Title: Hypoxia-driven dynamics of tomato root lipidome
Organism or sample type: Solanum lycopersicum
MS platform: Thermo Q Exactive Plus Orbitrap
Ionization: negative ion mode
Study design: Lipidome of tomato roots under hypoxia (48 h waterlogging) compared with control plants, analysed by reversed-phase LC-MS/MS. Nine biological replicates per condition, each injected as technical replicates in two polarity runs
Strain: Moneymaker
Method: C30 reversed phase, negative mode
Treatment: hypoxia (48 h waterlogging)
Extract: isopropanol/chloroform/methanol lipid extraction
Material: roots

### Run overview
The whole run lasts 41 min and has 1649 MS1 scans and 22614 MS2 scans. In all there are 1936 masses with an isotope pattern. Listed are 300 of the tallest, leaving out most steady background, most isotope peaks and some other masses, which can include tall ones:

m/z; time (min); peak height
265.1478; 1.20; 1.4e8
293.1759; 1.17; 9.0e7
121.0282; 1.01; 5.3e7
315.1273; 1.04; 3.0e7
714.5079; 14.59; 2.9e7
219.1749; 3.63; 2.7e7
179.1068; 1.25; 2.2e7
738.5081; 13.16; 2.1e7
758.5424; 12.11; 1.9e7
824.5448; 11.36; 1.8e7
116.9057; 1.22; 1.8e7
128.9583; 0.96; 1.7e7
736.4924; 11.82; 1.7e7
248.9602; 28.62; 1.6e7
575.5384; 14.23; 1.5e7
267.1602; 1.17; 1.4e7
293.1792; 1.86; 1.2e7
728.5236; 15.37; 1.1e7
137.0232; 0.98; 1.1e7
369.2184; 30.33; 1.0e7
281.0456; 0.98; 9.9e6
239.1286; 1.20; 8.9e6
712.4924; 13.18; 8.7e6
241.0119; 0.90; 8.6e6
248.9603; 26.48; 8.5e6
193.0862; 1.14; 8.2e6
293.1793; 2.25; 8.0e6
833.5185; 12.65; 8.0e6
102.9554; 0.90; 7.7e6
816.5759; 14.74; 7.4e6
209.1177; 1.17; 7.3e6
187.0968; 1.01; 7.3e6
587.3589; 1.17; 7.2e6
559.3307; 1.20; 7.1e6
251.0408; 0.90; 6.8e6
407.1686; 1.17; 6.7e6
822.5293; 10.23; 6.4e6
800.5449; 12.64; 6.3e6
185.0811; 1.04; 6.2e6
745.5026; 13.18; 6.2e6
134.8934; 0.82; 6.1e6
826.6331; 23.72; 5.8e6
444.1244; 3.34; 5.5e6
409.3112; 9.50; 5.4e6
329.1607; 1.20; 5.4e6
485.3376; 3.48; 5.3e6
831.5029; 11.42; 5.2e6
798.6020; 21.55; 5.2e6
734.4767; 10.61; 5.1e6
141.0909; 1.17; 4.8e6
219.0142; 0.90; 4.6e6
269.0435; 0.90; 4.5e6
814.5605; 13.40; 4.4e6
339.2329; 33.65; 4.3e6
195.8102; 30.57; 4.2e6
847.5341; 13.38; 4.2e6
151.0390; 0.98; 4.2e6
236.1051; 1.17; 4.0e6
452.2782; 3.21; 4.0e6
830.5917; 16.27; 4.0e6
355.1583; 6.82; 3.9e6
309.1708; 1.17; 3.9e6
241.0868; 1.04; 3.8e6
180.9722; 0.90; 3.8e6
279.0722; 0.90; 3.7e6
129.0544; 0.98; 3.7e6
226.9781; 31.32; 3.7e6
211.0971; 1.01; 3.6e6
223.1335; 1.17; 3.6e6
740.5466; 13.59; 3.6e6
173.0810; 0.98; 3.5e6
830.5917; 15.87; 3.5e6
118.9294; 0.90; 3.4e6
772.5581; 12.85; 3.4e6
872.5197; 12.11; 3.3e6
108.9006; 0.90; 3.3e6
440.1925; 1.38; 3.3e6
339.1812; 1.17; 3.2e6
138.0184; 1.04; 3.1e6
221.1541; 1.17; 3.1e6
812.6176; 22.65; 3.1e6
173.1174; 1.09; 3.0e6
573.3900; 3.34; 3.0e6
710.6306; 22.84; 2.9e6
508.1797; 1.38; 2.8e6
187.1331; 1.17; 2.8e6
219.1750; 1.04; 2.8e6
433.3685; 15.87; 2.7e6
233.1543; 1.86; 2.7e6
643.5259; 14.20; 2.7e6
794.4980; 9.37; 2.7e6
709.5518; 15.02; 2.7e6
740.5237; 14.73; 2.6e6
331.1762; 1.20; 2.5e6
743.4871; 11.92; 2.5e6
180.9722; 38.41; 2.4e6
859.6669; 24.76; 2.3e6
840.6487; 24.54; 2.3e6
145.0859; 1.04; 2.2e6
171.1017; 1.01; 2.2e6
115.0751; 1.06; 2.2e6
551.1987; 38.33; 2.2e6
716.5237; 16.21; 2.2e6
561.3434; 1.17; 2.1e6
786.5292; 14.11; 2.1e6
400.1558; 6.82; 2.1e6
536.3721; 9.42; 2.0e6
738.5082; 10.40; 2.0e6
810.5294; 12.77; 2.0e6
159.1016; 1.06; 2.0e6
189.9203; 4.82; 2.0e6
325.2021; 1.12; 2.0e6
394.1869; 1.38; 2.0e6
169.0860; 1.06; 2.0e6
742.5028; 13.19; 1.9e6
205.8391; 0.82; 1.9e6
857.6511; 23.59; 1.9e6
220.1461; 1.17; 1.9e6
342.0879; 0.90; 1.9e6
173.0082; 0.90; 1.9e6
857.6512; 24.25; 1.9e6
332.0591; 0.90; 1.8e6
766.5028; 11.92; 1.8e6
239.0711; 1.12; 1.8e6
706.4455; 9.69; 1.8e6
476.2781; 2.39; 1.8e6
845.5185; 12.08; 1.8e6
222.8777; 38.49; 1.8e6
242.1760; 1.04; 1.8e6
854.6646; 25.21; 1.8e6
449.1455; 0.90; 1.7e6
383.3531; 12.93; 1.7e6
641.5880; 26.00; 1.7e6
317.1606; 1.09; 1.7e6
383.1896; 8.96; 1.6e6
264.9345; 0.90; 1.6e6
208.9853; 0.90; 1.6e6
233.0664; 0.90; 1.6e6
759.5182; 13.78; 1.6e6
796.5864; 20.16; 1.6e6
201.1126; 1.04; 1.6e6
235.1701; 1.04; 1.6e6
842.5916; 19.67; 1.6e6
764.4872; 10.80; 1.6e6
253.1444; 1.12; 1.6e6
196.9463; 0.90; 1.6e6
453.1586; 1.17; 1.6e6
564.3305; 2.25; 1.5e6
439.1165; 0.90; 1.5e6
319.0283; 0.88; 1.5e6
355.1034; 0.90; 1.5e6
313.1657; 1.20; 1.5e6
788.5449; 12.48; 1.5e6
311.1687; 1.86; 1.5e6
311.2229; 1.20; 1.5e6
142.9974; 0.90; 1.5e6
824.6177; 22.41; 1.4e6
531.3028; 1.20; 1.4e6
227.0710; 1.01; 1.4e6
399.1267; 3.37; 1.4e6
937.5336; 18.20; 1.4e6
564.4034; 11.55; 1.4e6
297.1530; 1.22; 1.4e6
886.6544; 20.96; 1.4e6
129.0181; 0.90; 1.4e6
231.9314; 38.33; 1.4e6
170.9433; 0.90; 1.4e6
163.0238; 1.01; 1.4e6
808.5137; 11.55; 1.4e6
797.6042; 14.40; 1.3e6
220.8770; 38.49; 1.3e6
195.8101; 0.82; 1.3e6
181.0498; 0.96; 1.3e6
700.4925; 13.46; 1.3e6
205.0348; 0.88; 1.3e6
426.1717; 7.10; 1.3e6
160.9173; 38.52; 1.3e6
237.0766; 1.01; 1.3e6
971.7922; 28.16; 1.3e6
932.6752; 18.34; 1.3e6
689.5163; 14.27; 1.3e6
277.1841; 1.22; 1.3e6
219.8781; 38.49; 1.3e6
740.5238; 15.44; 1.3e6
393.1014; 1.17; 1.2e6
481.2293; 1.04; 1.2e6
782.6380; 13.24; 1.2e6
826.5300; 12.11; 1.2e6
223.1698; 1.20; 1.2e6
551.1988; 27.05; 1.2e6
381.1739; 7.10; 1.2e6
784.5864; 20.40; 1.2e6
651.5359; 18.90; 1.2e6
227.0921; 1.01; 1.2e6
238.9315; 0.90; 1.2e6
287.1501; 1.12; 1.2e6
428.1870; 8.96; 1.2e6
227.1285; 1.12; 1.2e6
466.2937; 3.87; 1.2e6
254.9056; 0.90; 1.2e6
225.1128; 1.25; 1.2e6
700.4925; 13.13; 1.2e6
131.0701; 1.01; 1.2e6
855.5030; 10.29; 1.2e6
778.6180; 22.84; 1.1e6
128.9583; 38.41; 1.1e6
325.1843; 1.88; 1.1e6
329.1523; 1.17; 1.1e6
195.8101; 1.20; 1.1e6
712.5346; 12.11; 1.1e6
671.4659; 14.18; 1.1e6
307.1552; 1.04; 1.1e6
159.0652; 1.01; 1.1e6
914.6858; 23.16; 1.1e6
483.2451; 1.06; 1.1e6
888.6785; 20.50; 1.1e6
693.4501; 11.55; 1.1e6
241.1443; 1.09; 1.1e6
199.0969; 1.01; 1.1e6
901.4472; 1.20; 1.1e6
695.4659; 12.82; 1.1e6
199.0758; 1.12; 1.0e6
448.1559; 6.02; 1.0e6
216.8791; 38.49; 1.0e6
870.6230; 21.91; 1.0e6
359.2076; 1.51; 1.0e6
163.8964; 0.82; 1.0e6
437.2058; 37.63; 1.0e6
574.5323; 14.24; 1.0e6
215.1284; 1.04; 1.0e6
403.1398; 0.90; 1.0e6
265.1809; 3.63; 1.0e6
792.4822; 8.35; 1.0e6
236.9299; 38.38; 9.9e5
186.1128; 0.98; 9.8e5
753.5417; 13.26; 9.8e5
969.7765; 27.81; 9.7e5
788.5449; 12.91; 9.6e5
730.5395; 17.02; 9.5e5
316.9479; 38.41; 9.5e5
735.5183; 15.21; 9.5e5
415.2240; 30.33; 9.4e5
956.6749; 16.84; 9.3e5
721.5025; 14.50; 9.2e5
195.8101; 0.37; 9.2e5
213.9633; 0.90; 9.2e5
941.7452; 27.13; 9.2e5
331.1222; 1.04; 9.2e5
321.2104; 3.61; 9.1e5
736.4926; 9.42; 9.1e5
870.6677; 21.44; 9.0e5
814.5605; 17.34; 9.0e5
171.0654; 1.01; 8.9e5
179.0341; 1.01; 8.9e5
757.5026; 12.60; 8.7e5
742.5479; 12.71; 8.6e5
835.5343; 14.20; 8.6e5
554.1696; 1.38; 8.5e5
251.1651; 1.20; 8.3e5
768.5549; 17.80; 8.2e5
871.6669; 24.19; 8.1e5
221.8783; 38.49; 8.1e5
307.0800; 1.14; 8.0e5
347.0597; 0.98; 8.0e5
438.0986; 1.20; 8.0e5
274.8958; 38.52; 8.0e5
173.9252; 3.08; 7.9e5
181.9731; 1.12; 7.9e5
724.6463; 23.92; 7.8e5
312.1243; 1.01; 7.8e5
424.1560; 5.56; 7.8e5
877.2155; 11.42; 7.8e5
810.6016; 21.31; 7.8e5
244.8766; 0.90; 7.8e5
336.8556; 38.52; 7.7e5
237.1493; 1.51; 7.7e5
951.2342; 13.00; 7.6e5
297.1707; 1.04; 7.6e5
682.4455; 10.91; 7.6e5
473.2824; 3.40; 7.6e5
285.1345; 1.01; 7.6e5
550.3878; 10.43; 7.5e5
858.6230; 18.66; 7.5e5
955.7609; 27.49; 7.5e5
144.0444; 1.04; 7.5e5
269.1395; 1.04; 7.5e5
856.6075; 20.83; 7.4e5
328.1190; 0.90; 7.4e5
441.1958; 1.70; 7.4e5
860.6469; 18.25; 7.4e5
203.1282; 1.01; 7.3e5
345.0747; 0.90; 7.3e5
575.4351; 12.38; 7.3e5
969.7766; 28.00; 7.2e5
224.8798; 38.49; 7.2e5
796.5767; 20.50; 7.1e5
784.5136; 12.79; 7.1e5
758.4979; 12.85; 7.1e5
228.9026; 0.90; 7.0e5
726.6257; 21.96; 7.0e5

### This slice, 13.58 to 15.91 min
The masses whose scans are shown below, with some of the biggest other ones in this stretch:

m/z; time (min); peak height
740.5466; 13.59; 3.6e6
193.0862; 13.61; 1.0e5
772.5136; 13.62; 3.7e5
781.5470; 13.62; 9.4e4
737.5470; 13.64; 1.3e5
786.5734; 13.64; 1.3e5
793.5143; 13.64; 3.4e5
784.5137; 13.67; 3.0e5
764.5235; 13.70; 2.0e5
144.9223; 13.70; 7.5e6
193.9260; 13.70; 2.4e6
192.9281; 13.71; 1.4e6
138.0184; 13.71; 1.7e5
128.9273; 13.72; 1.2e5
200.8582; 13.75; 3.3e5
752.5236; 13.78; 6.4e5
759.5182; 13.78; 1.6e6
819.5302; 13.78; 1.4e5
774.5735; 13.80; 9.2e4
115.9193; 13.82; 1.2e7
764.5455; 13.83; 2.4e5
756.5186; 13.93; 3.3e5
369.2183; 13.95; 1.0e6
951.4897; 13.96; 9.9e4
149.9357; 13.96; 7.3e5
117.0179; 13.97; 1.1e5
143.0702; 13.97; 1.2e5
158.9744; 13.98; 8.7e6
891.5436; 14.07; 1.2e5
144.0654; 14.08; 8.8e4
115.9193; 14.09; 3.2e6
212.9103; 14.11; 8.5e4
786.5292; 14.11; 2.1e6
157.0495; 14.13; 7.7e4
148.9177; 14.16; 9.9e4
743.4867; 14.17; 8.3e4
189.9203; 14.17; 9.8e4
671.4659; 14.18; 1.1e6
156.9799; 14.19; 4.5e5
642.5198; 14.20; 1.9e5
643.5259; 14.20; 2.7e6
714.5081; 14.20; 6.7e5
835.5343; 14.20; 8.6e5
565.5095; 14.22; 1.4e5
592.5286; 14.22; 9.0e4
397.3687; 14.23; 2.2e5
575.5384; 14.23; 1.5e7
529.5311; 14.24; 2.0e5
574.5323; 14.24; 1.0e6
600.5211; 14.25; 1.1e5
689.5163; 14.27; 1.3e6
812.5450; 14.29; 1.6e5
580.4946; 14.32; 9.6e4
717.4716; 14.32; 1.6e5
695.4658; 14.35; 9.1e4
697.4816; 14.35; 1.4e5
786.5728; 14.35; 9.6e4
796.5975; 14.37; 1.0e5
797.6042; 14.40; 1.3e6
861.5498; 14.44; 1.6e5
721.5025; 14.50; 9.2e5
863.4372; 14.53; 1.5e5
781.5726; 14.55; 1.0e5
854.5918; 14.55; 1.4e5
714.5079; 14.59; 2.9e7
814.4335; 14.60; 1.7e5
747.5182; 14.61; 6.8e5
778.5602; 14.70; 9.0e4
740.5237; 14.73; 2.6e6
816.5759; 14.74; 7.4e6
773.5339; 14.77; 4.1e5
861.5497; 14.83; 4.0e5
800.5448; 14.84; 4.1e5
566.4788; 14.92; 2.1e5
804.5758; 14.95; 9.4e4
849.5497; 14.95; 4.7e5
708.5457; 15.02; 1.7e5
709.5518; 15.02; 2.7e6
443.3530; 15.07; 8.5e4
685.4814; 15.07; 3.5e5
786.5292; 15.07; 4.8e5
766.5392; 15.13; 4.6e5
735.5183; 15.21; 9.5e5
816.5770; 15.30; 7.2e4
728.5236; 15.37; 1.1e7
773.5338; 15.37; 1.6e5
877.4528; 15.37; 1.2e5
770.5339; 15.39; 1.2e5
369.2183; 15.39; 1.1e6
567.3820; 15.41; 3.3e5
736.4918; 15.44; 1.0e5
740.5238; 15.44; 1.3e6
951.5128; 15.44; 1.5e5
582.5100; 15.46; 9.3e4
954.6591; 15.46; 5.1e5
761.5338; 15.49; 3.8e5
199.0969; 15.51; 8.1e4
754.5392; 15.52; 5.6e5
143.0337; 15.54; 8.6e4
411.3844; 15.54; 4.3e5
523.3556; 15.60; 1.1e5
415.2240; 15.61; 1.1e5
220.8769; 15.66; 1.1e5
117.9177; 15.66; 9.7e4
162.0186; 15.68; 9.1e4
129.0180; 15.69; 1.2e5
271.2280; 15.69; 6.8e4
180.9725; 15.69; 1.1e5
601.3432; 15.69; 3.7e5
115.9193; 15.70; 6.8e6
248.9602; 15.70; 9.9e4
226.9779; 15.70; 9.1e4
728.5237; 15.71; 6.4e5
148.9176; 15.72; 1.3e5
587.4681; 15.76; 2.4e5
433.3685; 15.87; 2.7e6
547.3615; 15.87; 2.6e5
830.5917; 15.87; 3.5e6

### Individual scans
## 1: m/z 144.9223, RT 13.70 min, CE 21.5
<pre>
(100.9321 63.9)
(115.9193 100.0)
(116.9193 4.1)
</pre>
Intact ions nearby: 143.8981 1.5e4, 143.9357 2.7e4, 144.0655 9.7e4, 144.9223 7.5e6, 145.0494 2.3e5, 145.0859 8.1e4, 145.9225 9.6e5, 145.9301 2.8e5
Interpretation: Likely inorganic or metal-containing ion.

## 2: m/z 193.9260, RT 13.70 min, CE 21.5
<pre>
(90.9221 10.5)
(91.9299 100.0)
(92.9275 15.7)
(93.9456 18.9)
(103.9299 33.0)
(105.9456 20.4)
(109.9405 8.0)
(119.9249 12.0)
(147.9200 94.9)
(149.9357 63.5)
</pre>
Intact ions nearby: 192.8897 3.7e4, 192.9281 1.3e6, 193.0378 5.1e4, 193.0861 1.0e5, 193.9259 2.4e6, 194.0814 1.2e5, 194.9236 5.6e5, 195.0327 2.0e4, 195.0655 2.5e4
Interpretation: Likely inorganic or metal-containing ion.

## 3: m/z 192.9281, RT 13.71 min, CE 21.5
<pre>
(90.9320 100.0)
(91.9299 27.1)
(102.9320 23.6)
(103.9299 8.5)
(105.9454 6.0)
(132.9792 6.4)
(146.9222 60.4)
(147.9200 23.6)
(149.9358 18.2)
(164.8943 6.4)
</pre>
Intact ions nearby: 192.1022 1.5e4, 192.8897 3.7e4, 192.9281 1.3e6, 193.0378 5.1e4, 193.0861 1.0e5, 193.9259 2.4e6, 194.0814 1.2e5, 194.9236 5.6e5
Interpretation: Likely inorganic or metal-containing ion.

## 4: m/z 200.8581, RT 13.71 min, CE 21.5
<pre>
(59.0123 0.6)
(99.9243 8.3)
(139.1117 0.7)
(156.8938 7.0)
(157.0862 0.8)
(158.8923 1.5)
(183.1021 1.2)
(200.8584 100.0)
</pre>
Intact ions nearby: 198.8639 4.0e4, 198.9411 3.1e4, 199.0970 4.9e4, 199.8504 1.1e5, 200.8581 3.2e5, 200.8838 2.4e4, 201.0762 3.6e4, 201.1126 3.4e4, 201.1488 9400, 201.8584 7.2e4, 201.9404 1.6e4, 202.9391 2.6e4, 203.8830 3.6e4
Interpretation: Likely inorganic or metal-containing ion.

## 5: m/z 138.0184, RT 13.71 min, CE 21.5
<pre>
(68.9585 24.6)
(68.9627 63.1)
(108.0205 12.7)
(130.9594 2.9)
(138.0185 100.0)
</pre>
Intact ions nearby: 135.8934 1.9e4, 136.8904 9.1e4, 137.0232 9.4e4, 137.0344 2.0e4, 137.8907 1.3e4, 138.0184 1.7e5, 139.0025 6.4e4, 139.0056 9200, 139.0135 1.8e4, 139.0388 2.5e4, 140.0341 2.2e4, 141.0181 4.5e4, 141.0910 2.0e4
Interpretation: Likely inorganic or metal-containing ion. A better scan would help confirm this.

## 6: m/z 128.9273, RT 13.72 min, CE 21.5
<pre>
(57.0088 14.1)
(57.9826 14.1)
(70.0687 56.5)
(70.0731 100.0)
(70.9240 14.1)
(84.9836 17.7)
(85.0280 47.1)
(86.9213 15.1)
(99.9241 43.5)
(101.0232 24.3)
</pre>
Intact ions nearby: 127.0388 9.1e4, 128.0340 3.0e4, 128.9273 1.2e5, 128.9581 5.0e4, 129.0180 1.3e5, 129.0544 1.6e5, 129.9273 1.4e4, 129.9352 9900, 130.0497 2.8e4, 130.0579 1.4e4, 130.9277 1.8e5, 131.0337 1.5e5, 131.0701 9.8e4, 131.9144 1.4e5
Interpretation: Likely inorganic or metal-containing ion. A better scan would help confirm this. The spectrum may be mixed.

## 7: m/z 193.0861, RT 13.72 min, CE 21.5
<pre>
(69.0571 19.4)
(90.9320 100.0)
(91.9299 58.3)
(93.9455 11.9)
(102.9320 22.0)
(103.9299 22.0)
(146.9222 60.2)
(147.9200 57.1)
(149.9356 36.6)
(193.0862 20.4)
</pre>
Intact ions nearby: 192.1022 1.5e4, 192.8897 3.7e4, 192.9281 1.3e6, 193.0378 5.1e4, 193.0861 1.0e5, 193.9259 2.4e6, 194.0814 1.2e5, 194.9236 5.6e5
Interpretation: Likely inorganic or metal-containing ion. The spectrum may be mixed.

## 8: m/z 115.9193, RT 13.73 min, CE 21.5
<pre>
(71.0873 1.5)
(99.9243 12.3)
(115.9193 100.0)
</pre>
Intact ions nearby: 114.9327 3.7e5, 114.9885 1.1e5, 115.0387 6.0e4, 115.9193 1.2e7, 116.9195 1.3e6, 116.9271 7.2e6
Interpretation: Likely inorganic or metal-containing ion. A better scan would help confirm this.

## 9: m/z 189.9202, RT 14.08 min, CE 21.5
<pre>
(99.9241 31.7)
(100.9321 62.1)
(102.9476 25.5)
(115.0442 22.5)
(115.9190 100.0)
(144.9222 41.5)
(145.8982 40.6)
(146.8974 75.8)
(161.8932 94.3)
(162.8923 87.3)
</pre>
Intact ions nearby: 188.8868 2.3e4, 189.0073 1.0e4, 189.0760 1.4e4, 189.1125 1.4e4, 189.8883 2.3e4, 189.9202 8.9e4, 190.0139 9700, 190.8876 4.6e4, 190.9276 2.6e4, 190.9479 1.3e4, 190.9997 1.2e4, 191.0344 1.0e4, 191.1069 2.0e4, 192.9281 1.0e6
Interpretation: Likely inorganic or metal-containing ion.

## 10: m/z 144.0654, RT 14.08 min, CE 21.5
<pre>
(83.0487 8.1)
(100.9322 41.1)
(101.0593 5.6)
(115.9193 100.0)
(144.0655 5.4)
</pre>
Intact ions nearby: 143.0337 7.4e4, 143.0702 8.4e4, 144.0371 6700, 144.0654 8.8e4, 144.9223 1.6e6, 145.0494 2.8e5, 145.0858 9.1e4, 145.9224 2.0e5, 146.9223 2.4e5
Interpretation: Likely inorganic or metal-containing ion.

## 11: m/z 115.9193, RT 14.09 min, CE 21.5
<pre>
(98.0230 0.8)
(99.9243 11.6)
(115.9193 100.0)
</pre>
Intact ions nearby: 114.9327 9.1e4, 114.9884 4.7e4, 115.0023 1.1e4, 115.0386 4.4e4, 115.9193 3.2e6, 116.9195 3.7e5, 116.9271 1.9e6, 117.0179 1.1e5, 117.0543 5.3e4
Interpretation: Likely inorganic or metal-containing ion.

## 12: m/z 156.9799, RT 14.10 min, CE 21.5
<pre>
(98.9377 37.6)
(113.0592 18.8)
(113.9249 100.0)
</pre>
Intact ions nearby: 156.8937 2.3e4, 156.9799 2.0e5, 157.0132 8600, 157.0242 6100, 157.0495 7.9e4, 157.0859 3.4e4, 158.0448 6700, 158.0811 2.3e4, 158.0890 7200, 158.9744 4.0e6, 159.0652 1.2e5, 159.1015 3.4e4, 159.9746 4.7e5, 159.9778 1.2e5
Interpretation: Likely inorganic or metal-containing ion.

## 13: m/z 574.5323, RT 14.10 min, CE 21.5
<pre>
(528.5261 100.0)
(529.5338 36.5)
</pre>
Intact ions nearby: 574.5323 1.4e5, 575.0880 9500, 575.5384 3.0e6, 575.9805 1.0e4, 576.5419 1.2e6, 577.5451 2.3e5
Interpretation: Likely inorganic or metal-containing ion.

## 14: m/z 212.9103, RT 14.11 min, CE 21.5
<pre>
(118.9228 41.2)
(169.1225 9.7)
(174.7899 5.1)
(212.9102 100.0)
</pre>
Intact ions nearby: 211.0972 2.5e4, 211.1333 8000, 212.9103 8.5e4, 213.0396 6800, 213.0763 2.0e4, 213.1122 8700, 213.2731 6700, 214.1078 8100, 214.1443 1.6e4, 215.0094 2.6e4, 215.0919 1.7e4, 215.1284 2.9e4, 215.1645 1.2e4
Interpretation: Likely inorganic or metal-containing ion. A better scan would help confirm this.

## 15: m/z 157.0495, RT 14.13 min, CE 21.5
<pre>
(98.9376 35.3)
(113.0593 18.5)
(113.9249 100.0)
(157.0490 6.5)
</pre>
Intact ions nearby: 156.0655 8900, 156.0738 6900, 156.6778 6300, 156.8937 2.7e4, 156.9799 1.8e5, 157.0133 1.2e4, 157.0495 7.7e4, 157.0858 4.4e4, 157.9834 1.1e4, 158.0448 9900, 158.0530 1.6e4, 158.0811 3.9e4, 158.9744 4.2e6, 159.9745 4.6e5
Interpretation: Likely inorganic or metal-containing ion. The spectrum may be mixed.

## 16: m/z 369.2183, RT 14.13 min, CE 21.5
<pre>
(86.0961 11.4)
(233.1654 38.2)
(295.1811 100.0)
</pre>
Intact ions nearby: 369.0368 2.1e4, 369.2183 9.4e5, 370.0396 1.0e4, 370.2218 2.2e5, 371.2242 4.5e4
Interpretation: Ion formula probably C22H29N2O3-.
Annotated peaks:
  233.1654: C14H21N2O-
  295.1811: C19H23N2O-

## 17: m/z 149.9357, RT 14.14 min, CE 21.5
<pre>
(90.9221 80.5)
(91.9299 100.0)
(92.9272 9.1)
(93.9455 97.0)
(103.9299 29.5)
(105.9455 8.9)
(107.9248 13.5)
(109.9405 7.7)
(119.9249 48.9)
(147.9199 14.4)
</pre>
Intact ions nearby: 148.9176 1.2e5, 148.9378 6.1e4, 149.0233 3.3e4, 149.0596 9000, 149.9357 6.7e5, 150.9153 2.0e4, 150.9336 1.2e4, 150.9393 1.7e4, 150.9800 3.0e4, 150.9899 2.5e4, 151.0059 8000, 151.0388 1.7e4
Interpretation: Likely inorganic or metal-containing ion.

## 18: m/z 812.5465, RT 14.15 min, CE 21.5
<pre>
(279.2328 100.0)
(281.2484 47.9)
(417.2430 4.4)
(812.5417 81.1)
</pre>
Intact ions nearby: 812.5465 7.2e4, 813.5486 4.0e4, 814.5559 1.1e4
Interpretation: Ion C44H79NO10P-, likely [M-H]- of C44H80NO10P; structure open. Likely class: Glycerophospholipids. A better scan would help confirm this.
Annotated peaks:
  279.2328: C18H31O2-
  281.2484: C18H33O2-
  417.2430: C28H33O3-
  812.5417: C44H79NO10P- precursor

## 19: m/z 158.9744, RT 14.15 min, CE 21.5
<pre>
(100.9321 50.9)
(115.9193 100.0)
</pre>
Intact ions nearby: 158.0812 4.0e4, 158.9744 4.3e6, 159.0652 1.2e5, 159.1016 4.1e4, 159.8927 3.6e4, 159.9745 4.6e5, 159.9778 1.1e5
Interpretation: Likely inorganic or metal-containing ion.

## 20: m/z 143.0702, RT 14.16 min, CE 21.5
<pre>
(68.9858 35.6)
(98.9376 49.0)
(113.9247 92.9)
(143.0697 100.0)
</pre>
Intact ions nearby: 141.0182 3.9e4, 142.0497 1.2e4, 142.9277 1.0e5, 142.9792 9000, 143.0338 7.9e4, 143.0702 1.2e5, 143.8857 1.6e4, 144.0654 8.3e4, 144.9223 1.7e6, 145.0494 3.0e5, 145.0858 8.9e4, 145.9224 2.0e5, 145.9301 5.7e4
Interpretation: Likely inorganic or metal-containing ion. A better scan would help confirm this. The spectrum may be mixed.

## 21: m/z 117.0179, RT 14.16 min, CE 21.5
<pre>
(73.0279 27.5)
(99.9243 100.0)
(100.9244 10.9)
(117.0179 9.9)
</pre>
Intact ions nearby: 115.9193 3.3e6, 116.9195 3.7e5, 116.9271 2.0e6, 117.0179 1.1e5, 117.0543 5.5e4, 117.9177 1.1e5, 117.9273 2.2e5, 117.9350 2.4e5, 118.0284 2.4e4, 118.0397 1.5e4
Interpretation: Likely inorganic or metal-containing ion. The spectrum may be mixed.

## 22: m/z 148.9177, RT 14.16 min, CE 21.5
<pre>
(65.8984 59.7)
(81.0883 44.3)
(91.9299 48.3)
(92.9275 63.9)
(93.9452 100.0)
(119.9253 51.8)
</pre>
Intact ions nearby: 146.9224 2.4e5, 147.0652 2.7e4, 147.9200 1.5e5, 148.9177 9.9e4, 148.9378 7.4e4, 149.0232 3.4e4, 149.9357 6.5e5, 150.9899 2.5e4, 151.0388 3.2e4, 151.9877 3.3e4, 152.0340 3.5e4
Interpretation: Likely inorganic or metal-containing ion. The spectrum may be mixed.

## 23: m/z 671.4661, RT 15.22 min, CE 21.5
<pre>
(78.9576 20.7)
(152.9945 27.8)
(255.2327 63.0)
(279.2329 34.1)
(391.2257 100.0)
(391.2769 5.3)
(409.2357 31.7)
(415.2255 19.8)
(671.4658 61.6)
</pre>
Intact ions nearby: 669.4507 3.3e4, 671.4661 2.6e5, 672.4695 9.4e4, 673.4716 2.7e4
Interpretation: Lipid: PA 16:0_18:2 (C37H69O8P, [M-H]-).
Annotated peaks:
  255.2327: C16H31O2-
  279.2329: C18H31O2-
  391.2257: C19H36O6P-
  409.2357: C19H38O7P-
  415.2255: C21H36O6P-
  671.4658: C37H68O8P- precursor

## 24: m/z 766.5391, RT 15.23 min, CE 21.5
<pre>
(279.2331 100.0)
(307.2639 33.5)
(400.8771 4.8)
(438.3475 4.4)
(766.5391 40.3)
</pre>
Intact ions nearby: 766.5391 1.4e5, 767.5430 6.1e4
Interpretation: Ion C43H77NO8P-, likely [M-H]- of C43H78NO8P; structure open. Likely class: Glycerophospholipids.
Annotated peaks:
  279.2331: C18H31O2-
  307.2639: C20H35O2-
  766.5391: C43H77NO8P- precursor

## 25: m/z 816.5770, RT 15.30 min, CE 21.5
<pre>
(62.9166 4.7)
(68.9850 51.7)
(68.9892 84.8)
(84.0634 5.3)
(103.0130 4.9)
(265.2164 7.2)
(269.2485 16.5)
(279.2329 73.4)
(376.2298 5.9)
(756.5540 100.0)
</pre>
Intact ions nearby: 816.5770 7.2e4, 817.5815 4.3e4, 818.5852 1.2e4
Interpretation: [M+HCOO]- of PC 17:0_18:2, C43H82NO8P (rule-based lipid annotation).
Annotated peaks:
  265.2164: C17H29O2-
  269.2485: C17H33O2-
  279.2329: C18H31O2-
  756.5540: C42H79NO8P-

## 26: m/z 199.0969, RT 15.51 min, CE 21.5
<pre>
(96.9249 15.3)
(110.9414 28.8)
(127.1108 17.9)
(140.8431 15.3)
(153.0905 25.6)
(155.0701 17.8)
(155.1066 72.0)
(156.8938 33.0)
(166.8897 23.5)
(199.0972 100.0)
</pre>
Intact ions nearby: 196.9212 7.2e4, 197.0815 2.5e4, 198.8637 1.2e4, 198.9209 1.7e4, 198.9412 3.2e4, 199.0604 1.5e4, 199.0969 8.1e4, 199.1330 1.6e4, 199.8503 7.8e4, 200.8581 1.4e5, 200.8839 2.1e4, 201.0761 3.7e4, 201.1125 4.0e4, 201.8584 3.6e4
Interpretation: Losses from the precursor: CO2 to 155.1066, CH2O2 to 153.0905. The spectrum may be mixed.

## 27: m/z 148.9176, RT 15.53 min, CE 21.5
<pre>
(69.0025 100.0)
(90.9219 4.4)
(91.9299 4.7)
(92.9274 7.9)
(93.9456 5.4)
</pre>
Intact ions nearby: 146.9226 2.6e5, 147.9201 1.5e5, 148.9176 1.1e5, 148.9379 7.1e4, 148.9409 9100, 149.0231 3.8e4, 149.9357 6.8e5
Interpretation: Likely inorganic or metal-containing ion. A better scan would help confirm this. The spectrum may be mixed.

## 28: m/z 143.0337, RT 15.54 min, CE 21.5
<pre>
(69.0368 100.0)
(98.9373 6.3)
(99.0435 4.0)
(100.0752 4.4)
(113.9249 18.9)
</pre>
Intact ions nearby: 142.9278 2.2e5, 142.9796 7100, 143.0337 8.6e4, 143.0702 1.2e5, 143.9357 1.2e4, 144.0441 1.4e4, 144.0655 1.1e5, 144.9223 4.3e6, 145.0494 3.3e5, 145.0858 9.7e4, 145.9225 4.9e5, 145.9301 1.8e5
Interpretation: Likely inorganic or metal-containing ion. A better scan would help confirm this. The spectrum may be mixed.

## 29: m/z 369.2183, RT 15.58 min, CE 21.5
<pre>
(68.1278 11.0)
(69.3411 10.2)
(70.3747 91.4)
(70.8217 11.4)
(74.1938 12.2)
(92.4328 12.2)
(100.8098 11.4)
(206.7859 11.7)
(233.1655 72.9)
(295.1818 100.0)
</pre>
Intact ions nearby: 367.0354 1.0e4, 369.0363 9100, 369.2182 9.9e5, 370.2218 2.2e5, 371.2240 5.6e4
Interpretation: Ion formula probably C22H29N2O3-. A better scan would help confirm this.
Annotated peaks:
  233.1655: C14H21N2O-
  295.1818: C19H23N2O-

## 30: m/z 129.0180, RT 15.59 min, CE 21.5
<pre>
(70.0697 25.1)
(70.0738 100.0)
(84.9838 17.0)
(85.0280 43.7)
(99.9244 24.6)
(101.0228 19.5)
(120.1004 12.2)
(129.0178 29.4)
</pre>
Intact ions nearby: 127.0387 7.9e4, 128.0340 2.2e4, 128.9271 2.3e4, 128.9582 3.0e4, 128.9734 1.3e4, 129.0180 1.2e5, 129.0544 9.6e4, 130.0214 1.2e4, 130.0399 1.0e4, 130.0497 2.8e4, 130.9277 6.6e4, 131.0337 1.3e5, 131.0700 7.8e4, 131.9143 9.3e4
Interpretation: Likely inorganic or metal-containing ion. A better scan would help confirm this. The spectrum may be mixed.

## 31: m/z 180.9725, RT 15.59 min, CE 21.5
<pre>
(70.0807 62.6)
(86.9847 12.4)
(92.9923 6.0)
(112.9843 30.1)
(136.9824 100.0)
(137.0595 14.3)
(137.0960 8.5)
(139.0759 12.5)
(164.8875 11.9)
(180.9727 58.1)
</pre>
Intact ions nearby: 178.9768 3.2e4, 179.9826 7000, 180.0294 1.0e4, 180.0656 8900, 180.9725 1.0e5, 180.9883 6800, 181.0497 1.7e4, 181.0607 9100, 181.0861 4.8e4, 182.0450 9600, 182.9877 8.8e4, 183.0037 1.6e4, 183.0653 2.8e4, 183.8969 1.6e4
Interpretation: Likely inorganic or metal-containing ion.

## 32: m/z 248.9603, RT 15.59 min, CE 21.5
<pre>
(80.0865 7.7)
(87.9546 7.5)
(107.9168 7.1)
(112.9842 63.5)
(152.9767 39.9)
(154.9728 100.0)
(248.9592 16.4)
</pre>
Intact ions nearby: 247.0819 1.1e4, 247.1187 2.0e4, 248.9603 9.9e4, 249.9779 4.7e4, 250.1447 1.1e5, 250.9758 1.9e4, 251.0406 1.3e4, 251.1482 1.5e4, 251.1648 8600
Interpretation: Likely inorganic or metal-containing ion.

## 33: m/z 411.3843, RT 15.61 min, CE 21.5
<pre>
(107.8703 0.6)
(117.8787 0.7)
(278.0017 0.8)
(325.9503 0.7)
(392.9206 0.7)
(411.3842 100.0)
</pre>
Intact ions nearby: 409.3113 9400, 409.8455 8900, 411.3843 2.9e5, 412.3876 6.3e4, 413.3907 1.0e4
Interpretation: Ion formula probably C26H51O3-. A better scan would help confirm this.

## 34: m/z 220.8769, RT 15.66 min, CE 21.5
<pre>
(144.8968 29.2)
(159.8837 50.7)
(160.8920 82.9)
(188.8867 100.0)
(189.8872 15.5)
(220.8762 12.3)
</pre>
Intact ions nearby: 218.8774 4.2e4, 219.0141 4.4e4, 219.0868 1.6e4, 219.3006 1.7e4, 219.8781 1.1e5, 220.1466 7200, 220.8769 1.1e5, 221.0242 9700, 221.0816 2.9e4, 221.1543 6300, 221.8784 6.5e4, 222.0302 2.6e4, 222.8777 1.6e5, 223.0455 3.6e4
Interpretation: Likely inorganic or metal-containing ion.

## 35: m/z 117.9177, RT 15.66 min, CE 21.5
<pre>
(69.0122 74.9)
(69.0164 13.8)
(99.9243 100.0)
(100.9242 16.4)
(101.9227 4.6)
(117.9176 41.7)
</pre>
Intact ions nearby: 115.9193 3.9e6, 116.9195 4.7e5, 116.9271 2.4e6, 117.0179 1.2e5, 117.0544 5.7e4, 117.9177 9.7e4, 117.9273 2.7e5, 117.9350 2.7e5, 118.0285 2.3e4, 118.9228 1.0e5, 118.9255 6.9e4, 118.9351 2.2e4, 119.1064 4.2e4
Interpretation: Likely inorganic or metal-containing ion. The spectrum may be mixed.

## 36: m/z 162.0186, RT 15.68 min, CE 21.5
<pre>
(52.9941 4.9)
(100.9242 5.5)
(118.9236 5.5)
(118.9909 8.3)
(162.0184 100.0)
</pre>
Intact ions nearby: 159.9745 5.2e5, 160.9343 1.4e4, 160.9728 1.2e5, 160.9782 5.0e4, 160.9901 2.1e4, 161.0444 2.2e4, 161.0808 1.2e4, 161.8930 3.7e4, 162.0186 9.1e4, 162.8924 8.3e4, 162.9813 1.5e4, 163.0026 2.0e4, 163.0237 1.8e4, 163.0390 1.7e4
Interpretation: Likely inorganic or metal-containing ion. A better scan would help confirm this.

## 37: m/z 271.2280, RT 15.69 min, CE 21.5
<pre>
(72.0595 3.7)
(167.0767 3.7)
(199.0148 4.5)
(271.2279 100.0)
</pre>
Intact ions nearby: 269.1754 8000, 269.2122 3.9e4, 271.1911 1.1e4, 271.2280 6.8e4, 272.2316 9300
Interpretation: Ion formula probably C16H31O3-.

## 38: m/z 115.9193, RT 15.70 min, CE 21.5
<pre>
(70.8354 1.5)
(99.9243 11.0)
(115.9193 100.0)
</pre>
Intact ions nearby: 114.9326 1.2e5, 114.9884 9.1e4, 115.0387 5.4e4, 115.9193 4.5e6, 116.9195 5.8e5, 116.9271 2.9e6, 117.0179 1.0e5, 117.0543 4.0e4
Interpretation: Likely inorganic or metal-containing ion. A better scan would help confirm this.

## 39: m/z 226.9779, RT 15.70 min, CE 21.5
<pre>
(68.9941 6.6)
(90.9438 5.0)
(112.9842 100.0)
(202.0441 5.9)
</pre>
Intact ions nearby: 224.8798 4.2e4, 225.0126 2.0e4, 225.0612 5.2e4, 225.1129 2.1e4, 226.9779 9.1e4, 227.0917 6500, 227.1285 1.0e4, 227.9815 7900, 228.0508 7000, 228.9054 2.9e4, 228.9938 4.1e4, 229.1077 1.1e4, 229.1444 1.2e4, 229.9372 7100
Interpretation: Likely inorganic or metal-containing ion.

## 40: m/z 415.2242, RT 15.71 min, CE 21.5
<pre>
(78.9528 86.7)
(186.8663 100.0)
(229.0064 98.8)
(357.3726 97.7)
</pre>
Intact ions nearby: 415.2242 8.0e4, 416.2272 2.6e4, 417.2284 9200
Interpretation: Ion formula probably C23H31N2O5-. Another ion of the same compound would help confirm this. Much of the strong signal is not assigned to this ion.

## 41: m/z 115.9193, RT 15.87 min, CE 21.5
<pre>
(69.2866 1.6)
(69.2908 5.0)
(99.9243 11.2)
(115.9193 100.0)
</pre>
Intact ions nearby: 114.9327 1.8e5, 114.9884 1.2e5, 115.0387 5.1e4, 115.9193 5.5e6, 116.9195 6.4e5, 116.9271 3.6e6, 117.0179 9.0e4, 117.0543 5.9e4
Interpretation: Likely inorganic or metal-containing ion. A better scan would help confirm this.

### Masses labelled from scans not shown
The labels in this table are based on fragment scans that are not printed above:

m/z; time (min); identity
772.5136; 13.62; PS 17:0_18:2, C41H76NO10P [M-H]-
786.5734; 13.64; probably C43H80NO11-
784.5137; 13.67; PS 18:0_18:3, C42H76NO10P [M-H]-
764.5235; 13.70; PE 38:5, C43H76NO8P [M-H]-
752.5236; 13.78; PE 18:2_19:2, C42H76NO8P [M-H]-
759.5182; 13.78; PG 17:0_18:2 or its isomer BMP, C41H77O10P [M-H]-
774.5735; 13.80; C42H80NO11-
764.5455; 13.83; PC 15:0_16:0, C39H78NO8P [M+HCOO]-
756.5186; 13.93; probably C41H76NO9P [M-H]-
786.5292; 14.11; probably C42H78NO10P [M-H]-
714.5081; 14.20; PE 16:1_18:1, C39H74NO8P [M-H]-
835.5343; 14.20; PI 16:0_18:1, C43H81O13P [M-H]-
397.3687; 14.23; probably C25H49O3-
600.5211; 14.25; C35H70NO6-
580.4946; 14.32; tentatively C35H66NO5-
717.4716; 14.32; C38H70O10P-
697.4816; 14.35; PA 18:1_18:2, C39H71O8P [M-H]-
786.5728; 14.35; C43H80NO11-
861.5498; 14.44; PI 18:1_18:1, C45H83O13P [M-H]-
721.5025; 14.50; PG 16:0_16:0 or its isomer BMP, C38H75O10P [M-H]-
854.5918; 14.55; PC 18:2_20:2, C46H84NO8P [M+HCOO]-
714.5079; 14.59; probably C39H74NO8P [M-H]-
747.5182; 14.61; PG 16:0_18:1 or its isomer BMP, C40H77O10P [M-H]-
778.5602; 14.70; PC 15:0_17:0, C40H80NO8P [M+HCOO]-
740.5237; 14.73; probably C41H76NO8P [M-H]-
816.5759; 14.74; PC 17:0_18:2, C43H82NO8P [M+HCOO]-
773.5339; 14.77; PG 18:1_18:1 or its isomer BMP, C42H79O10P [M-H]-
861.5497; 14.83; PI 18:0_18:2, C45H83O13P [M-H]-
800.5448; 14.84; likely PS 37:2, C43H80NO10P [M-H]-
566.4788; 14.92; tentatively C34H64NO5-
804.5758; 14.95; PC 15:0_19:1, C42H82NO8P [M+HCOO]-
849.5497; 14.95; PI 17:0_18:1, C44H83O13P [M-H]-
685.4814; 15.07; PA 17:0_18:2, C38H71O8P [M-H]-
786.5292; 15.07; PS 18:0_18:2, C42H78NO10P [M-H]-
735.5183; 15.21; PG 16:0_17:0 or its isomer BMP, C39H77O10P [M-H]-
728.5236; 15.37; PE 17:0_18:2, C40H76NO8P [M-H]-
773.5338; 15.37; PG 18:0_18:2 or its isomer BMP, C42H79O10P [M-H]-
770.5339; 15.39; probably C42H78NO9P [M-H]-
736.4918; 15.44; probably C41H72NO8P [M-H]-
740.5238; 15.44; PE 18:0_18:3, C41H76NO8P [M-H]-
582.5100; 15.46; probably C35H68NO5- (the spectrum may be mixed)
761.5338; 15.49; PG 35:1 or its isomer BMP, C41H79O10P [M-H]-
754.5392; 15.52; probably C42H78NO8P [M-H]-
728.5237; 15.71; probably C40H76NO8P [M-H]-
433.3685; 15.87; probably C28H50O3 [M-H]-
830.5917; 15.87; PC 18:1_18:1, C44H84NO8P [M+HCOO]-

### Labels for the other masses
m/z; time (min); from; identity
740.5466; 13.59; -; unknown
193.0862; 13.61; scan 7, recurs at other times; probably an inorganic or metal-containing ion (perhaps background, or a peak's tail)
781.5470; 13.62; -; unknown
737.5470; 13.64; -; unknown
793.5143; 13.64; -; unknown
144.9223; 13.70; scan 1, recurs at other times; probably an inorganic or metal-containing ion (perhaps background, or a peak's tail)
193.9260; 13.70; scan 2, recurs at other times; probably an inorganic or metal-containing ion (perhaps background, or a peak's tail)
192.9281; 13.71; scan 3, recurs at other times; probably an inorganic or metal-containing ion (perhaps background, or a peak's tail)
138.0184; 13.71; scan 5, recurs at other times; probably an inorganic or metal-containing ion (perhaps background, or a peak's tail)
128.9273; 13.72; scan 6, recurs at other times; probably an inorganic or metal-containing ion (perhaps background, or a peak's tail)
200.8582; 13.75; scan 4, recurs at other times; probably an inorganic or metal-containing ion (perhaps background, or a peak's tail)
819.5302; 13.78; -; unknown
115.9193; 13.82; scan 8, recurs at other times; probably an inorganic or metal-containing ion (perhaps background, or a peak's tail)
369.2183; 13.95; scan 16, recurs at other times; tentatively C22H29N2O3- (perhaps background, or a peak's tail)
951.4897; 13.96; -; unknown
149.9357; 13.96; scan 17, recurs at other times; probably an inorganic or metal-containing ion (perhaps background, or a peak's tail)
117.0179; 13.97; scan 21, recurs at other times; probably an inorganic or metal-containing ion (perhaps background, or a peak's tail)
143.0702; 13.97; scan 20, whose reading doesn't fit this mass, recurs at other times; unknown (perhaps background, or a peak's tail)
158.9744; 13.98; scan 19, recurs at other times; probably an inorganic or metal-containing ion (perhaps background, or a peak's tail)
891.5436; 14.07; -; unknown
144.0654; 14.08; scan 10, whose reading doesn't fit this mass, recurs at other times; unknown (perhaps background, or a peak's tail)
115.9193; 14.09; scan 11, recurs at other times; probably an inorganic or metal-containing ion (perhaps background, or a peak's tail)
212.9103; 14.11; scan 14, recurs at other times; probably an inorganic or metal-containing ion (perhaps background, or a peak's tail)
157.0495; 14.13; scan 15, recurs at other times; probably an inorganic or metal-containing ion (perhaps background, or a peak's tail)
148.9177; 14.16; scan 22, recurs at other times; probably an inorganic or metal-containing ion (perhaps background, or a peak's tail)
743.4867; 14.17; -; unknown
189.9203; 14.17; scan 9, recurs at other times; probably an inorganic or metal-containing ion (perhaps background, or a peak's tail)
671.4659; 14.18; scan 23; PA 16:0_18:2, C37H69O8P [M-H]-
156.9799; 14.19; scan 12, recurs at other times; probably an inorganic or metal-containing ion (perhaps background, or a peak's tail)
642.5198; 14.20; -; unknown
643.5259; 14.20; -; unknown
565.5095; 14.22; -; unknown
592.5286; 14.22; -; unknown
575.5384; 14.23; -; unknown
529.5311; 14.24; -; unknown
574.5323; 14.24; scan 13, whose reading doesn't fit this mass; unknown
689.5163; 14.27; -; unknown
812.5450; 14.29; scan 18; probably C44H80NO10P [M-H]-
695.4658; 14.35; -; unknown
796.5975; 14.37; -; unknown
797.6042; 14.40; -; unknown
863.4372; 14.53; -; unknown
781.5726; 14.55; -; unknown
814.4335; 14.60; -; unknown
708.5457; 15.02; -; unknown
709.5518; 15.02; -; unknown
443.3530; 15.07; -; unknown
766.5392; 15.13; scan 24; probably C43H78NO8P [M-H]-
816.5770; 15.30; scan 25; PC 17:0_18:2, C43H82NO8P [M+HCOO]-
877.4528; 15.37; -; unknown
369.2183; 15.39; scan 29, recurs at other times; tentatively C22H29N2O3- (perhaps background, or a peak's tail)
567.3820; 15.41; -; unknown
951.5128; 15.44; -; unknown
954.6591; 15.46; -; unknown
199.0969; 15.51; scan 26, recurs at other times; unknown (perhaps background, or a peak's tail)
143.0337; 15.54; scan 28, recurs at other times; probably an inorganic or metal-containing ion (perhaps background, or a peak's tail)
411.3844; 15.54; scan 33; tentatively C26H51O3-
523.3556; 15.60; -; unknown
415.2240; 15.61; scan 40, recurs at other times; tentatively C23H31N2O5- (the spectrum may be mixed) (perhaps background, or a peak's tail)
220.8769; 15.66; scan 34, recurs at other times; probably an inorganic or metal-containing ion (perhaps background, or a peak's tail)
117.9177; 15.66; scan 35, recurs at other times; probably an inorganic or metal-containing ion (perhaps background, or a peak's tail)
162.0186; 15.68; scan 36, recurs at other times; probably an inorganic or metal-containing ion (perhaps background, or a peak's tail)
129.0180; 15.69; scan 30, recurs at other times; probably an inorganic or metal-containing ion (perhaps background, or a peak's tail)
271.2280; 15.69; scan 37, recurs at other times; tentatively C16H31O3- (perhaps background, or a peak's tail)
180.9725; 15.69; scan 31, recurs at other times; probably an inorganic or metal-containing ion (perhaps background, or a peak's tail)
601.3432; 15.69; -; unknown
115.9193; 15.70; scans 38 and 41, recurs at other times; probably an inorganic or metal-containing ion (perhaps background, or a peak's tail)
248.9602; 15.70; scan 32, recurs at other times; probably an inorganic or metal-containing ion (perhaps background, or a peak's tail)
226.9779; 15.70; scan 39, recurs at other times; probably an inorganic or metal-containing ion (perhaps background, or a peak's tail)
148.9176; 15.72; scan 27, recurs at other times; probably an inorganic or metal-containing ion (perhaps background, or a peak's tail)
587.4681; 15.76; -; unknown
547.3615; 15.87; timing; probably [M+CF3COO]- of the molecule that gives 433.3685 (C28H50O3)

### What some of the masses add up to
- At 15.87 min, 2 masses probably come from one molecule, C28H50O3: 433.3685 [M-H]- and 547.3615 [M+CF3COO]-.